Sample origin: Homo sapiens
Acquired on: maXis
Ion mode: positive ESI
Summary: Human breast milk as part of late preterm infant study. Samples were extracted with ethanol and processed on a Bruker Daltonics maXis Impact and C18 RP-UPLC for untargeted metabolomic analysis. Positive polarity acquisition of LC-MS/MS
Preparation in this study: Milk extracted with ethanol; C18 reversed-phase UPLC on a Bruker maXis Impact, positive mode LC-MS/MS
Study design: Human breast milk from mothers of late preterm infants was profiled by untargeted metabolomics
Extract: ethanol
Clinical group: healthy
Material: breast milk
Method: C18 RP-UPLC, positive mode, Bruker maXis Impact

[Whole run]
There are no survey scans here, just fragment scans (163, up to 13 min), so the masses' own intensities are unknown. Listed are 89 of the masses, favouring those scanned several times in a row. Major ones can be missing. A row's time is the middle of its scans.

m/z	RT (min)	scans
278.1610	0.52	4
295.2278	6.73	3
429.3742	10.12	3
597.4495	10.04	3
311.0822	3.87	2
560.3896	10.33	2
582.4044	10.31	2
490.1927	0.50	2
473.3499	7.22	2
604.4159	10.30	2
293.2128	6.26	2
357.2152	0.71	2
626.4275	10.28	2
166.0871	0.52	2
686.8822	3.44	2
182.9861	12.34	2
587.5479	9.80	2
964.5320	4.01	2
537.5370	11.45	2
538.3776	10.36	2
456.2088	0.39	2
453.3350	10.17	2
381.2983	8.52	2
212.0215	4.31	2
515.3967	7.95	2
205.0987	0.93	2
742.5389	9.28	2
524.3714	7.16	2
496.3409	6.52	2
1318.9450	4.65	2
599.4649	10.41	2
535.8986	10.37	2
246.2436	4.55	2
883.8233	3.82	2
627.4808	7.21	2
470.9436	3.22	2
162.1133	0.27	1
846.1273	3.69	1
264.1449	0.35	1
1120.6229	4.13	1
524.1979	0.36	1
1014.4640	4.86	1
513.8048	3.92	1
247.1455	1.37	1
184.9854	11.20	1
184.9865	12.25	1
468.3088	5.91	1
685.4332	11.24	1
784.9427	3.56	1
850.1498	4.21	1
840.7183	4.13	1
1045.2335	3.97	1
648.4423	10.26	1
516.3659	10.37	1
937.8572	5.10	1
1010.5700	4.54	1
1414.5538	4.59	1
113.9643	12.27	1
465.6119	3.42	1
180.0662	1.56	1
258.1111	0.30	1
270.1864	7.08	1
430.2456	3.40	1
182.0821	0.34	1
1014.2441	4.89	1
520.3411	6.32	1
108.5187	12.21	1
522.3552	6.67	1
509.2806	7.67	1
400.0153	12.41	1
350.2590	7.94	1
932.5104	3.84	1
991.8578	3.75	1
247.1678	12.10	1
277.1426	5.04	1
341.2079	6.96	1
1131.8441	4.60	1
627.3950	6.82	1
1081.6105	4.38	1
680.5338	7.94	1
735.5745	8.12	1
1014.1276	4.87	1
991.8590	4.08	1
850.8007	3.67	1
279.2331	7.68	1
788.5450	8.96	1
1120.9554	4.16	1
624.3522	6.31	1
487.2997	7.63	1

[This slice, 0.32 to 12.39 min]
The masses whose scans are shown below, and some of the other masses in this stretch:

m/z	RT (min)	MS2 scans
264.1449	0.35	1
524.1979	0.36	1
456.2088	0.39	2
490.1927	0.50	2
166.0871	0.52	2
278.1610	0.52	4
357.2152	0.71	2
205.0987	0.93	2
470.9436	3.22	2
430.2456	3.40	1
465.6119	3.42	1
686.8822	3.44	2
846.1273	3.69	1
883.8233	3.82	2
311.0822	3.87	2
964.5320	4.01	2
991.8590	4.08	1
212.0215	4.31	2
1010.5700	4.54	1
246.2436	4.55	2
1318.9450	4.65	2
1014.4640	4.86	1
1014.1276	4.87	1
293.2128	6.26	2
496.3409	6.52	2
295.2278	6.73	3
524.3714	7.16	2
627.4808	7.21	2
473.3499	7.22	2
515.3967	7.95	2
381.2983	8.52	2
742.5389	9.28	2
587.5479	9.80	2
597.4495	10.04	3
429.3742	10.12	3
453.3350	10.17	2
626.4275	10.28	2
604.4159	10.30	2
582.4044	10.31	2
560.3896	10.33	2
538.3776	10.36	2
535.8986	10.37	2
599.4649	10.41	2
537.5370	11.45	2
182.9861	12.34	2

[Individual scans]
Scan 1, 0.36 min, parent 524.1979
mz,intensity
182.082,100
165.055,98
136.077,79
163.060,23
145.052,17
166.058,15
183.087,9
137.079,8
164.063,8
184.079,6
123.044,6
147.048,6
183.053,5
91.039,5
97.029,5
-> Ion formula probably C21H34NO14+. A better scan would help confirm this. Estimated probability 0.81.
Peak assignments:
  m/z 91.039 C3H7O3+
  m/z 97.029 C5H5O2+
  m/z 123.044 C7H7O2+
  m/z 163.060 C6H11O5+
  m/z 165.055 C9H9O3+
  m/z 182.082 C9H12NO3+

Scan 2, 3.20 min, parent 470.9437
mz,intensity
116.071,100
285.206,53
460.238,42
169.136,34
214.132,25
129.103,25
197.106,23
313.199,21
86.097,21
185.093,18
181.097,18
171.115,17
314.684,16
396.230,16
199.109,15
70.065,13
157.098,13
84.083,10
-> Fragments with one fitting formula: 116.071 C5H10NO2+, 86.097 C5H12N+, 70.065 C4H8N+. Formula: undetermined. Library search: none.

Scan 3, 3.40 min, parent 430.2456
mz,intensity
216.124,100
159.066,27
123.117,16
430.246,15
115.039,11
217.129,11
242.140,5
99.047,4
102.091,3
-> Likely COC(=O)CCC(=O)OCCN1C(C)(C)CC(OC(=O)CCC(=O)OC)CC1(C)C (C21H35NO8, [M+H]+). Estimated probability 0.78. Likely class: Carboxylic acids and derivatives.
Peak assignments:
  m/z 115.039 C5H7O3+ (piece *C(=O)CCC(=O)OC)
  m/z 123.117 C9H15+
  m/z 159.066 C7H11O4+ (piece *CCOC(=O)CCC(=O)OC)
  m/z 216.124 C10H18NO4+
  m/z 242.140 C12H20NO4+
  m/z 430.246 C21H36NO8+ (precursor)
Structure candidates for C21H35NO8 [M+H]+, most likely first:
  0.78 COC(=O)CCC(=O)OCCN1C(C)(C)CC(OC(=O)CCC(=O)OC)CC1(C)C
  0.22 not listed

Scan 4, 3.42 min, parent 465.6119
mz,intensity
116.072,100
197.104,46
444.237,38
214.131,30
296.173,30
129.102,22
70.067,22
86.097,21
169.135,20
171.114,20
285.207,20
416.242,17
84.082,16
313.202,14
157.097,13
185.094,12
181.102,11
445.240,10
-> Fragments with one fitting formula: 169.135 C9H17N2O+, 116.072 C5H10NO2+, 86.097 C5H12N+, 84.082 C5H10N+. Formula: undetermined. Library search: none.

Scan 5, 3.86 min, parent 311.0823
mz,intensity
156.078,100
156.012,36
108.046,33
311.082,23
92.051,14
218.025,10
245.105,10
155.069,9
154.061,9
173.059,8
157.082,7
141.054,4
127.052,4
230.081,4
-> Likely Sulfadimethoxine, COc1cc(NS(=O)(=O)c2ccc(N)cc2)nc(OC)n1 (C12H14N4O4S, [M+H]+). Estimated probability 0.79. Likely class: Benzene and substituted derivatives.
Peak assignments:
  m/z 92.051 C6H6N+ (piece *c1ccc(N)cc1)
  m/z 108.046 C6H6NO+
  m/z 154.061 C6H8N3O2+ (piece *Nc1cc(OC)nc(OC)n1)
  m/z 156.012 C6H6NO2S+ (piece *S(=O)(=O)c1ccc(N)cc1)
  m/z 156.078 C6H10N3O2+ (piece *Nc1cc(OC)nc(OC)n1)
  m/z 218.025 C6H8N3O4S+ (piece *S(=O)(=O)Nc1cc(OC)nc(OC)n1)
  m/z 245.105 C12H13N4O2+
  m/z 311.082 C12H15N4O4S+ (precursor)
Structure candidates for C12H14N4O4S [M+H]+, most likely first:
  0.79 Sulfadimethoxine, COc1cc(NS(=O)(=O)c2ccc(N)cc2)nc(OC)n1
  0.09 sulphamoprine, COc1cc(OC)nc(NS(=O)(=O)c2ccc(N)cc2)n1
  0.05 Sulfadoxine, COc1ncnc(NS(=O)(=O)c2ccc(N)cc2)c1OC
  0.07 not listed

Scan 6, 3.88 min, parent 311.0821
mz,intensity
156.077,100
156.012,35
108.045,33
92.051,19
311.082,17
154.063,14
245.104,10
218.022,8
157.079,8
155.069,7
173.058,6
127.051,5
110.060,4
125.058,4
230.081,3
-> Likely Sulfadimethoxine, COc1cc(NS(=O)(=O)c2ccc(N)cc2)nc(OC)n1 (C12H14N4O4S, [M+H]+). Estimated probability 0.79. Likely class: Benzene and substituted derivatives.
Peak assignments:
  m/z 92.051 C6H6N+ (piece *c1ccc(N)cc1)
  m/z 108.045 C6H6NO+
  m/z 110.060 C6H8NO+
  m/z 127.051 C5H7N2O2+
  m/z 154.063 C6H8N3O2+ (piece *Nc1cc(OC)nc(OC)n1)
  m/z 156.012 C6H6NO2S+ (piece *S(=O)(=O)c1ccc(N)cc1)
  m/z 156.077 C6H10N3O2+ (piece *Nc1cc(OC)nc(OC)n1)
  m/z 245.104 C12H13N4O2+
  m/z 311.082 C12H15N4O4S+ (precursor)
Structure candidates for C12H14N4O4S [M+H]+, most likely first:
  0.79 Sulfadimethoxine, COc1cc(NS(=O)(=O)c2ccc(N)cc2)nc(OC)n1
  0.09 sulphamoprine, COc1cc(OC)nc(NS(=O)(=O)c2ccc(N)cc2)n1
  0.05 Sulfadoxine, COc1ncnc(NS(=O)(=O)c2ccc(N)cc2)c1OC
  0.07 not listed

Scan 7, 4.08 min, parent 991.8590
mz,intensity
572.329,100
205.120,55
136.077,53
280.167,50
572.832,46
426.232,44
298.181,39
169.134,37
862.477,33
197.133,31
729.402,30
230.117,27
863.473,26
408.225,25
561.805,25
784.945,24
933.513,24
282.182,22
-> Fragments with one fitting formula: 136.077 C8H10NO+. Formula: undetermined. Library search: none.

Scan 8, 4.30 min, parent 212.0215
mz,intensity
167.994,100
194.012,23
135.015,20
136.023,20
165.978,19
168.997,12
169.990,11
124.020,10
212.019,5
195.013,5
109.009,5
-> Likely 2-(1,3-benzothiazol-2-ylsulfanyl)ethanol, OCCSc1nc2ccccc2s1 (C9H9NOS2, [M+H]+). Estimated probability 0.73. Likely class: Benzothiazoles.
Peak assignments:
  m/z 135.015 C7H5NS+•
  m/z 136.023 C7H6NS+ (piece *c1nc2ccccc2s1)
  m/z 165.978 C7H4NS2+
  m/z 167.994 C7H6NS2+
  m/z 194.012 C9H8NS2+
  m/z 212.019 C9H10NOS2+ (precursor)
Structure candidates for C9H9NOS2 [M+H]+, most likely first:
  0.73 2-(1,3-benzothiazol-2-ylsulfanyl)ethanol, OCCSc1nc2ccccc2s1
  0.03 1-(1,3-benzothiazol-2-ylsulfanyl)ethanol, CC(O)Sc1nc2ccccc2s1
  0.03 2-(2,1-benzothiazol-3-ylsulfanyl)ethanol, OCCSc1snc2ccccc12
  0.21 not listed

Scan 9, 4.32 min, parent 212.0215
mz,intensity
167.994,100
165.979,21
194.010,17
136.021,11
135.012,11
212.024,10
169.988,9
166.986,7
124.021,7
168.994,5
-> Likely 2-(1,3-benzothiazol-2-ylsulfanyl)ethanol, OCCSc1nc2ccccc2s1 (C9H9NOS2, [M+H]+). Estimated probability 0.73. Likely class: Benzothiazoles.
Peak assignments:
  m/z 165.979 C7H4NS2+
  m/z 167.994 C7H6NS2+
  m/z 194.010 C9H8NS2+
Structure candidates for C9H9NOS2 [M+H]+, most likely first:
  0.73 2-(1,3-benzothiazol-2-ylsulfanyl)ethanol, OCCSc1nc2ccccc2s1
  0.03 1-(1,3-benzothiazol-2-ylsulfanyl)ethanol, CC(O)Sc1nc2ccccc2s1
  0.03 2-(2,1-benzothiazol-3-ylsulfanyl)ethanol, OCCSc1snc2ccccc12
  0.21 not listed

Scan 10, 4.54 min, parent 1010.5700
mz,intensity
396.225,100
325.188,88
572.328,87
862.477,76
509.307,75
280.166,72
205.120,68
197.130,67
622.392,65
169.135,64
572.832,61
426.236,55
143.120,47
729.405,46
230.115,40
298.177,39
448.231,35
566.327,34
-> Fragments with one fitting formula: 143.120 C7H15N2O+. Formula: undetermined. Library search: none.

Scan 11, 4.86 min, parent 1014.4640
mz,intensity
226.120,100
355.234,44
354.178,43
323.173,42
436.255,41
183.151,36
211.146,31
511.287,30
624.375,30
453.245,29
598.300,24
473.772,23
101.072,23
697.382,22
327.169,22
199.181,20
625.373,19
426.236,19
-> Fragments with one fitting formula: 101.072 C4H9N2O+. Formula: undetermined. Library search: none.

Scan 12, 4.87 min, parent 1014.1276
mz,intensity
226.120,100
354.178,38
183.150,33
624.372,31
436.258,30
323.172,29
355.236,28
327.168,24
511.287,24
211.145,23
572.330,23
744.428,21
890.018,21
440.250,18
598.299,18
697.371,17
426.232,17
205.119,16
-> Formula: undetermined. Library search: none.

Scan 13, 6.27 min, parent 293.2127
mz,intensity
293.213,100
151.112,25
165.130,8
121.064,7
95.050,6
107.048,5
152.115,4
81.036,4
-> The ion is C18H29O3+. A better scan would help confirm this. Estimated probability 0.92.
Peak assignments:
  m/z 95.050 C6H7O+
  m/z 151.112 C10H15O+
  m/z 293.213 C18H29O3+ (precursor)

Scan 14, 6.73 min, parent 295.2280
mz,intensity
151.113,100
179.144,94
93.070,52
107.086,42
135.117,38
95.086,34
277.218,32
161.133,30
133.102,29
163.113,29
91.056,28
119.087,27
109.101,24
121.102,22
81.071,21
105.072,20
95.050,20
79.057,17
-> Likely formula C18H30O3 ([M+H]+, ion C18H31O3+). Estimated probability 0.82.
Peak assignments:
  m/z 81.071 C6H9+
  m/z 91.056 C7H7+
  m/z 93.070 C7H9+
  m/z 95.050 C6H7O+
  m/z 95.086 C7H11+
  m/z 107.086 C8H11+
  m/z 109.101 C8H13+
  m/z 119.087 C9H11+
  m/z 121.102 C9H13+
  m/z 133.102 C10H13+
  m/z 135.117 C10H15+
  m/z 151.113 C10H15O+
  m/z 161.133 C12H17+
  m/z 163.113 C11H15O+
  m/z 179.144 C12H19O+
  m/z 277.218 C18H29O2+

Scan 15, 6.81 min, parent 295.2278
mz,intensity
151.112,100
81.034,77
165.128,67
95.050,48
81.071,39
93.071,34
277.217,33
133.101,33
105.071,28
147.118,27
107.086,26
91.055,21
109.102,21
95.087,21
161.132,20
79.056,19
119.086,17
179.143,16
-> Likely the lipid FA 18:3;O (C18H30O3, [M+H]+). Estimated probability 0.70.
Peak assignments:
  m/z 79.056 C6H7+
  m/z 81.034 C5H5O+
  m/z 81.071 C6H9+
  m/z 91.055 C7H7+
  m/z 93.071 C7H9+
  m/z 95.050 C6H7O+
  m/z 95.087 C7H11+
  m/z 105.071 C8H9+
  m/z 107.086 C8H11+
  m/z 109.102 C8H13+
  m/z 119.086 C9H11+
  m/z 133.101 C10H13+
  m/z 147.118 C11H15+
  m/z 151.112 C10H15O+
  m/z 161.132 C12H17+
  m/z 165.128 C11H17O+
  m/z 179.143 C12H19O+
  m/z 277.217 C18H29O2+

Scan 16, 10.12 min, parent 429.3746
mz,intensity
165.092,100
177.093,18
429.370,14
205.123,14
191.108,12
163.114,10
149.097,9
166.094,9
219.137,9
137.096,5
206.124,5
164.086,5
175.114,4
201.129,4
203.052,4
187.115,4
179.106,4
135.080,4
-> Likely formula C29H48O2 ([M+H]+, ion C29H49O2+). Estimated probability 0.73. Likely class: Prenol lipids.
Peak assignments:
  m/z 137.096 C9H13O+
  m/z 149.097 C10H13O+
  m/z 163.114 C11H15O+
  m/z 165.092 C10H13O2+
  m/z 177.093 C11H13O2+
  m/z 191.108 C12H15O2+
  m/z 205.123 C13H17O2+
  m/z 429.370 C29H49O2+ (precursor)

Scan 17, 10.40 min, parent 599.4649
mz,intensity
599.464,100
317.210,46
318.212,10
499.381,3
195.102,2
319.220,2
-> Likely formula C36H64O5 ([M+Na]+, ion C36H64NaO5+). Estimated probability 0.74. Likely class: Fatty Acyls.
Peak assignments:
  m/z 317.210 C18H30NaO3+
  m/z 499.381 C30H52NaO4+
  m/z 599.464 C36H64NaO5+ (precursor)

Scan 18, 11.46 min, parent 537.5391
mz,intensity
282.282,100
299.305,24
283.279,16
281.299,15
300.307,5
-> Tentatively N-[2-(hexadecanoylamino)ethyl]hexadecanamide, CCCCCCCCCCCCCCCC(=O)NCCNC(=O)CCCCCCCCCCCCCCC or a related isomer (C34H68N2O2, [M+H]+). Estimated probability 0.68. Likely class: Fatty Acyls.
Peak assignments:
  m/z 281.299 C18H37N2+
  m/z 282.282 C18H36NO+
  m/z 299.305 C18H39N2O+

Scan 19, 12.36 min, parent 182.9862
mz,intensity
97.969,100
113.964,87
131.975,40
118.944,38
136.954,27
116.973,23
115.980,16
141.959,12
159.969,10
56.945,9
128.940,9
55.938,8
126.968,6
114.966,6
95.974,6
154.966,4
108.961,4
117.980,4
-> Likely inorganic or metal-containing ion. Estimated probability 0.80.

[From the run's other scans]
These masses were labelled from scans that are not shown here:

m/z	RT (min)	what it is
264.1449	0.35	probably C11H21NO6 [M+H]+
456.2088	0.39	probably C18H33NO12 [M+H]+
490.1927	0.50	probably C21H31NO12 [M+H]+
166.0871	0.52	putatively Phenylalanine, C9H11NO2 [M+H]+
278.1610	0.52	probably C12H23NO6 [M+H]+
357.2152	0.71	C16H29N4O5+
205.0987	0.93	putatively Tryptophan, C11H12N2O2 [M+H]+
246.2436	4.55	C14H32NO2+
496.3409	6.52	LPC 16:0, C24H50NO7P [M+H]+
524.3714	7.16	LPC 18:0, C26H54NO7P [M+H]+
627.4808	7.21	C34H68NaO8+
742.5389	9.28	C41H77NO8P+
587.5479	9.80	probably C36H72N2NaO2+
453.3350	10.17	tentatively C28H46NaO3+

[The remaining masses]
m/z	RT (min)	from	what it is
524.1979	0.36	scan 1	tentatively C21H34NO14+
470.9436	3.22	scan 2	unassigned
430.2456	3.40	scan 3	likely COC(=O)CCC(=O)OCCN1C(C)(C)CC(OC(=O)CCC(=O)OC)CC1(C)C, C21H35NO8 [M+H]+, usually a lab contaminant
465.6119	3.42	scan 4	unassigned
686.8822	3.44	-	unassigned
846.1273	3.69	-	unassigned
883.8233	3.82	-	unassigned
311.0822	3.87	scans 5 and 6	likely Sulfadimethoxine, C12H14N4O4S [M+H]+, often an added standard
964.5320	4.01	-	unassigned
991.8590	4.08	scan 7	unassigned
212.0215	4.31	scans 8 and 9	likely 2-(1,3-benzothiazol-2-ylsulfanyl)ethanol, C9H9NOS2 [M+H]+, usually a lab contaminant
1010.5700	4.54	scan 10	unassigned
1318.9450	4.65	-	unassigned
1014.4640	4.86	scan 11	unassigned
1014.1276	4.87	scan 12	unassigned
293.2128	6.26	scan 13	probably C18H29O3+
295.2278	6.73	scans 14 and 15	likely FA 18:3;O, C18H30O3 [M+H]+
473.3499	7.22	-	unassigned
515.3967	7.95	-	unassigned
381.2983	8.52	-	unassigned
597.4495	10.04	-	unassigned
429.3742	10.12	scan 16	probably C29H48O2 [M+H]+
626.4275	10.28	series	probably a PEG-type polymer or detergent, one of a series with steps of C2H4O
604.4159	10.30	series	probably a PEG-type polymer or detergent, one of a series with steps of C2H4O
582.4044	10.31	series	probably a PEG-type polymer or detergent, one of a series with steps of C2H4O
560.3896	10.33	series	probably a PEG-type polymer or detergent, one of a series with steps of C2H4O
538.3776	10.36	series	probably a PEG-type polymer or detergent, one of a series with steps of C2H4O
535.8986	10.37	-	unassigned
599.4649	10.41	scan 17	probably C36H64O5 [M+Na]+
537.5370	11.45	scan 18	tentatively N-[2-(hexadecanoylamino)ethyl]hexadecanamide or an isomer, C34H68N2O2 [M+H]+, usually a lab contaminant
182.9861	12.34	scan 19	probably an inorganic or metal-containing ion